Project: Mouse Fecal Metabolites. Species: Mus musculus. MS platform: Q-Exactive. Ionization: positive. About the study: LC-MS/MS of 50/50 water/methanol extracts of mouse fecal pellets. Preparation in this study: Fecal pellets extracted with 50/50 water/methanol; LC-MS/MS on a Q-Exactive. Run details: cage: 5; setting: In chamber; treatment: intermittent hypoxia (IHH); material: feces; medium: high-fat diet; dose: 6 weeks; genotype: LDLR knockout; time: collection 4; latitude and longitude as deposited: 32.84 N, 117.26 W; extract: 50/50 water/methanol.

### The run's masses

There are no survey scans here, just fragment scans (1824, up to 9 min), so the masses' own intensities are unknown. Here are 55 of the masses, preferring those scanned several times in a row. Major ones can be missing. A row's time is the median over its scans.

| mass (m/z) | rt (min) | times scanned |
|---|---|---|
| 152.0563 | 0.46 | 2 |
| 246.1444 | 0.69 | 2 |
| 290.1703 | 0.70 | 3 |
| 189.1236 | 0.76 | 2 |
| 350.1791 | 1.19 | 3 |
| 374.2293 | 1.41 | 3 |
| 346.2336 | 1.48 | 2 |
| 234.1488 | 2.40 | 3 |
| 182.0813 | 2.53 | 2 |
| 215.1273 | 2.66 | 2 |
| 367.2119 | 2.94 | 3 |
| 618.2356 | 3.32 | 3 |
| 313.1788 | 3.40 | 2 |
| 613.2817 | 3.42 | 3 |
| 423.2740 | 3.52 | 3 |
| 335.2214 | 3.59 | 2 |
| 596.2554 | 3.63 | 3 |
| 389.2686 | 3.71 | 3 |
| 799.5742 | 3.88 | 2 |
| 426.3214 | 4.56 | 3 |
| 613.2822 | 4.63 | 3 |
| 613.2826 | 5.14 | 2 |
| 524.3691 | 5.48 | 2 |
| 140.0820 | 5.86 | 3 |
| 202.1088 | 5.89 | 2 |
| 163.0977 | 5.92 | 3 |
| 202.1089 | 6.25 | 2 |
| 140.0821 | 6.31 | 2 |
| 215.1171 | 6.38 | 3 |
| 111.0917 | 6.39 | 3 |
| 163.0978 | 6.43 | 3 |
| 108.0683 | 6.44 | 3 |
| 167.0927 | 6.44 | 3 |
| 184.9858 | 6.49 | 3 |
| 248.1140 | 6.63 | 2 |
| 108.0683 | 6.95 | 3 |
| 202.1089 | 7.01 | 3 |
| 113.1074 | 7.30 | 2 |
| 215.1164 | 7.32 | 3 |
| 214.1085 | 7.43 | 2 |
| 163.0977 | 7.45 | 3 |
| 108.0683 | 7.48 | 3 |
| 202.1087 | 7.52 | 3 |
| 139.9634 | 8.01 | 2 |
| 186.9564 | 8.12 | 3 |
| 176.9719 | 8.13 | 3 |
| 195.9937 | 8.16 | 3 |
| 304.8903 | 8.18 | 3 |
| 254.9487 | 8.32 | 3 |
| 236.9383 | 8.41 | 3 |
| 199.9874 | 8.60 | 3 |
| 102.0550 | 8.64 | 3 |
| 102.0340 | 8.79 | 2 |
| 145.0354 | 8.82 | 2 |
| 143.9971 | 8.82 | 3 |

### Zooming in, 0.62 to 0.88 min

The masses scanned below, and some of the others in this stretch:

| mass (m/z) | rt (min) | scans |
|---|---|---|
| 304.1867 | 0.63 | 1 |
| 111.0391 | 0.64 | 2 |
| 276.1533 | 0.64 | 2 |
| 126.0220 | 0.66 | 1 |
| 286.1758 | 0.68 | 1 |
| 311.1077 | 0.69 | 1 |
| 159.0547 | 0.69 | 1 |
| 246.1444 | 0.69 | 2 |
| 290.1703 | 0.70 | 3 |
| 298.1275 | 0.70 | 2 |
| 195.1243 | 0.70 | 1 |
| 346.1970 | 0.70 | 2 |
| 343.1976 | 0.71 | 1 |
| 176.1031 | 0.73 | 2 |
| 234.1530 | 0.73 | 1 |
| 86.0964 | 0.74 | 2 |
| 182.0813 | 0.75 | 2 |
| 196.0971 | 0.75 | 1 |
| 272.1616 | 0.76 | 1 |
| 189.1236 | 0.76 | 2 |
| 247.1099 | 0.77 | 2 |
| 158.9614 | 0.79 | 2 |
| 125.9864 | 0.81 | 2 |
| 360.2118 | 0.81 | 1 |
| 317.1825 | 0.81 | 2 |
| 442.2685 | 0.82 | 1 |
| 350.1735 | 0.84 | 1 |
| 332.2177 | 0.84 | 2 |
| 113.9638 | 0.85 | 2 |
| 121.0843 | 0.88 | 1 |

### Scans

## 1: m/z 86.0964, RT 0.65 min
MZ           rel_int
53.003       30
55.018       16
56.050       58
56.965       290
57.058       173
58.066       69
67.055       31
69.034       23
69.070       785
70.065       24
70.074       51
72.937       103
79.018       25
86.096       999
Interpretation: Likely formula C5H11N ([M+H]+, ion C5H12N+). A better scan would help confirm this. Confidence 0.70.
Structure candidates for C5H11N [M+H]+, most likely first:
- Piperidine, C1CCNCC1, p=0.14
- pentan-2-imine, CCCC(C)=N, p=0.06
- other, p=0.80
Peak assignments:
- 86.096: C5H12N+ (precursor)
- 69.070: C5H9+ (NH3 lost)
- 58.066: C3H8N+ (C2H4 lost)
- 56.050: C3H6N+ (C2H6 lost)

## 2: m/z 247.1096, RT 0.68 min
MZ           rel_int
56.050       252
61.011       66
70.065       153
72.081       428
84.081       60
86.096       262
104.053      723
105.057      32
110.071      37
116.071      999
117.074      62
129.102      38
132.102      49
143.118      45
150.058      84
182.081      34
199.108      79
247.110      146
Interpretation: [M+H]+ of C10H18N2O3S; probably Methionylproline, CSCCC(N)C(=O)N1CCCC1C(=O)O or a near isomer. Confidence 0.70. Class: Carboxylic acids and derivatives.
Peak assignments:
- 247.110: C10H19N2O3S+ (precursor)
- 199.108: C9H15N2O3+ (CH4S lost)
- 150.058: C5H12NO2S+ (C5H7NO lost)
- 143.118: C7H15N2O+
- 132.102: C6H14NO2+
- 116.071: C5H10NO2+
- 104.053: C4H10NS+
- 86.096: C5H12N+
- 84.081: C5H10N+
- 72.081: C4H10N+
- 70.065: C4H8N+
- 61.011: C2H5S+
- 56.050: C3H6N+

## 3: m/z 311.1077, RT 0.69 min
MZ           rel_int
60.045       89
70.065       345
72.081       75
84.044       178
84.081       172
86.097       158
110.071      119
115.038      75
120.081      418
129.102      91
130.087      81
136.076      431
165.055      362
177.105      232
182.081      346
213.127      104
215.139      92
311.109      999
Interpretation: Fragments with one fitting formula: 120.081 C8H10N+, 86.097 C5H12N+, 84.081 C5H10N+, 84.044 C4H6NO+, 72.081 C4H10N+, 70.065 C4H8N+, 60.045 C2H6NO+. Commonly read as 120.081 (phenylalanine immonium), 86.097 (leucine or isoleucine immonium), 84.081 (lysine or pipecolate immonium), though other structures fit. No confident formula. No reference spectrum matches.

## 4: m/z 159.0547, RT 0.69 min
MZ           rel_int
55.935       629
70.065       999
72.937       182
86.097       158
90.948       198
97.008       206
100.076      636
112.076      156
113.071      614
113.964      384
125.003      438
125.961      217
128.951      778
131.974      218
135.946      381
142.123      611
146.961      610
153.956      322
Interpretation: No confident formula. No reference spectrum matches.

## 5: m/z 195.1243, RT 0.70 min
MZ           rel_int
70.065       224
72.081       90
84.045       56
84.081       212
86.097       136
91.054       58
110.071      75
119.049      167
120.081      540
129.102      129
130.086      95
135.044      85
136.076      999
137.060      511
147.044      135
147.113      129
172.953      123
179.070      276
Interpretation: Tentative composition C9H15N4O+. This ion alone may not settle the call. Confidence 0.65.
Peak assignments:
- 136.076: C8H10NO+ (CH5N3 lost)
- 129.102: C6H13N2O+ (C3H2N2 lost)
- 120.081: C8H10N+ (CH5N3O lost)
- 110.071: C5H8N3+ (C4H7NO lost)
- 91.054: C7H7+
- 86.097: C5H12N+
- 84.081: C5H10N+
- 84.045: C4H6NO+
- 72.081: C4H10N+
- 70.065: C4H8N+

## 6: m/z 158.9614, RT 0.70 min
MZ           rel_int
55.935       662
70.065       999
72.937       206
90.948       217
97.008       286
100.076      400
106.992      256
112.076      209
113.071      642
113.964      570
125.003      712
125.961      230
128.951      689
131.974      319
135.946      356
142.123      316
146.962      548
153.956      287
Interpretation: Reads as salt cluster ion. Confidence 0.97.

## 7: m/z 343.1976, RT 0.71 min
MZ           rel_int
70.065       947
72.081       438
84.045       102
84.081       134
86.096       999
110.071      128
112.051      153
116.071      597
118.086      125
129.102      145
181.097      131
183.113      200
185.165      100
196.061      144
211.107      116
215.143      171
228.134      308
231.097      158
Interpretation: [M+H]+ of C15H26N4O5; a weak lead is Leu-Asn-Pro, CC(C)CC(N)C(=O)NC(CC(N)=O)C(=O)N1CCCC1C(=O)O or something close to it. Confidence 0.51.
Structure candidates for C15H26N4O5 [M+H]+, most likely first:
- Leu-Asn-Pro, CC(C)CC(N)C(=O)NC(CC(N)=O)C(=O)N1CCCC1C(=O)O, p=0.38
- Ile-Asn-Pro, CCC(C)C(N)C(=O)NC(CC(N)=O)C(=O)N1CCCC1C(=O)O, p=0.07
- other, p=0.55
Peak assignments:
- 231.097: C9H15N2O5+
- 228.134: C10H18N3O3+
- 215.143: C13H17N3+•
- 211.107: C10H15N2O3+
- 196.061: C9H10NO4+
- 185.165: C10H21N2O+
- 183.113: C9H15N2O2+
- 181.097: C9H13N2O2+
- 129.102: C6H13N2O+
- 118.086: C5H12NO2+
- 116.071: C5H10NO2+
- 112.051: C4H6N3O+
- 110.071: C5H8N3+
- 86.096: C5H12N+
- 84.081: C5H10N+
- 84.045: C4H6NO+
- 72.081: C4H10N+
- 70.065: C4H8N+

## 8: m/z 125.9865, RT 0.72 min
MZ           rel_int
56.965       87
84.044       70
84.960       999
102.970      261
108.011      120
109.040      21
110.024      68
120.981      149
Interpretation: Probably not a sample metabolite as such: calcium adduct ion, CaC3H4NO2+. Confidence 0.65.

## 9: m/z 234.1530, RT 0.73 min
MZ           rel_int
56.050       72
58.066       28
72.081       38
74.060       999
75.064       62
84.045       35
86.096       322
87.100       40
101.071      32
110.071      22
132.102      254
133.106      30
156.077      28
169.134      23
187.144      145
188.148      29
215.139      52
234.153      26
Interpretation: [M+H]+ of C10H20N2O4; a weak lead is Ile-Thr, CCC(C)C(N)C(=O)NC(C(=O)O)C(C)O or something close to it. Confidence 0.50. Class: Carboxylic acids and derivatives. What was isolated is the M+1 isotope of that ion.

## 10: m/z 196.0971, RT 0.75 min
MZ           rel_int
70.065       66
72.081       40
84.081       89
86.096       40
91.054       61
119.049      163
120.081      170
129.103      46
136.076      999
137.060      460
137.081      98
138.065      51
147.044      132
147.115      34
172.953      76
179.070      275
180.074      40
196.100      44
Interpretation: Likely formula C10H13NO3 ([M+H]+, ion C10H14NO3+). Confidence 0.93.
Structure candidates for C10H13NO3 [M+H]+, most likely first:
- Tyrosine methyl ester, COC(=O)C(N)Cc1ccc(O)cc1, p=0.27
- other, p=0.73
Peak assignments:
- 179.070: C10H11O3+ (NH3 lost)
- 147.044: C9H7O2+
- 137.060: C8H9O2+ (C2H5NO lost)
- 136.076: C8H10NO+ (C2H4O2 lost)
- 120.081: C8H10N+ (C2H4O3 lost)
- 119.049: C8H7O+ (C2H7NO2 lost)
- 91.054: C7H7+
- 84.081: C5H10N+
- 72.081: C4H10N+
- 70.065: C4H8N+

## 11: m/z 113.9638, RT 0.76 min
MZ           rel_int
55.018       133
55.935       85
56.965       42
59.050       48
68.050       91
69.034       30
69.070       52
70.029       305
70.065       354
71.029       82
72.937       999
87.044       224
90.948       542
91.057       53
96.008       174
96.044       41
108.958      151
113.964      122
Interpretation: Probably not a sample metabolite as such: iron adduct ion, FeC2H4NO+. Confidence 0.97.

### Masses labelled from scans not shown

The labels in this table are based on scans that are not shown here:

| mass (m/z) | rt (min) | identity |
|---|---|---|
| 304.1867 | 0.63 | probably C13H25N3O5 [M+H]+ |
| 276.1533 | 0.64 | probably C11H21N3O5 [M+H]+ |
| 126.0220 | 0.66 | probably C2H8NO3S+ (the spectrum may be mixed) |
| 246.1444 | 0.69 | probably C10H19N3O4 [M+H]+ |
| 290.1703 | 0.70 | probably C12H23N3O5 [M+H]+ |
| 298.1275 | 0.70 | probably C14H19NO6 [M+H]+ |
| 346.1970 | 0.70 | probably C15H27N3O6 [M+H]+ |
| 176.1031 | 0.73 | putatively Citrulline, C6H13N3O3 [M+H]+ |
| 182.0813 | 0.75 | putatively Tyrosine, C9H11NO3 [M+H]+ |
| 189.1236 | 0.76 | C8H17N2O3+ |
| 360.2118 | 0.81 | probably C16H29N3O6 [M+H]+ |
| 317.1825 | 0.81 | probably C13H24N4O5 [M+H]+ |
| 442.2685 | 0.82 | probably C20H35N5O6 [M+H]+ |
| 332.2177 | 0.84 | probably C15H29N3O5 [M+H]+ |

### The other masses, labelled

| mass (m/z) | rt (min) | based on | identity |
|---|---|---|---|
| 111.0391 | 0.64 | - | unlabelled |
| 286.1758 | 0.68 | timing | probably [M+H-H2O]+ of the molecule that gives 304.1867 (C13H25N3O5) |
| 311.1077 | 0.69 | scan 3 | unlabelled |
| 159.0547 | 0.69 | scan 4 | unlabelled |
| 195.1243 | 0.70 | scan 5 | tentatively C9H15N4O+ |
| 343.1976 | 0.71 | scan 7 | tentatively Leu-Asn-Pro or an isomer, C15H26N4O5 [M+H]+ |
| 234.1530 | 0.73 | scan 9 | perhaps an isotope peak of C10H21N2O4+ |
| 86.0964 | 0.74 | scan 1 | probably C5H11N [M+H]+ |
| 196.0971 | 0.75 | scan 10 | probably C10H13NO3 [M+H]+ |
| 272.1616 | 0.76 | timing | probably [M+H-H2O]+ of the molecule that gives 290.1703 (C12H23N3O5) |
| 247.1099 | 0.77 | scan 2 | likely Methionylproline or an isomer, C10H18N2O3S [M+H]+ |
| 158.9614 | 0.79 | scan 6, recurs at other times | probably a salt cluster ion (perhaps background, or a peak's tail) |
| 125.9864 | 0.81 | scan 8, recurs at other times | probably a calcium adduct ion (perhaps background, or a peak's tail) |
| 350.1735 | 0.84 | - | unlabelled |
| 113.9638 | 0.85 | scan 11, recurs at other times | probably an iron adduct ion (perhaps background, or a peak's tail) |
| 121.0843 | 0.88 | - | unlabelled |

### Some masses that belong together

- At 0.63 min, 2 masses probably come from one molecule, C13H25N3O5: 304.1867 [M+H]+ and 286.1758 [M+H-H2O]+.
- At 0.70 min, 2 masses probably come from one molecule, C12H23N3O5: 290.1703 [M+H]+ and 272.1616 [M+H-H2O]+.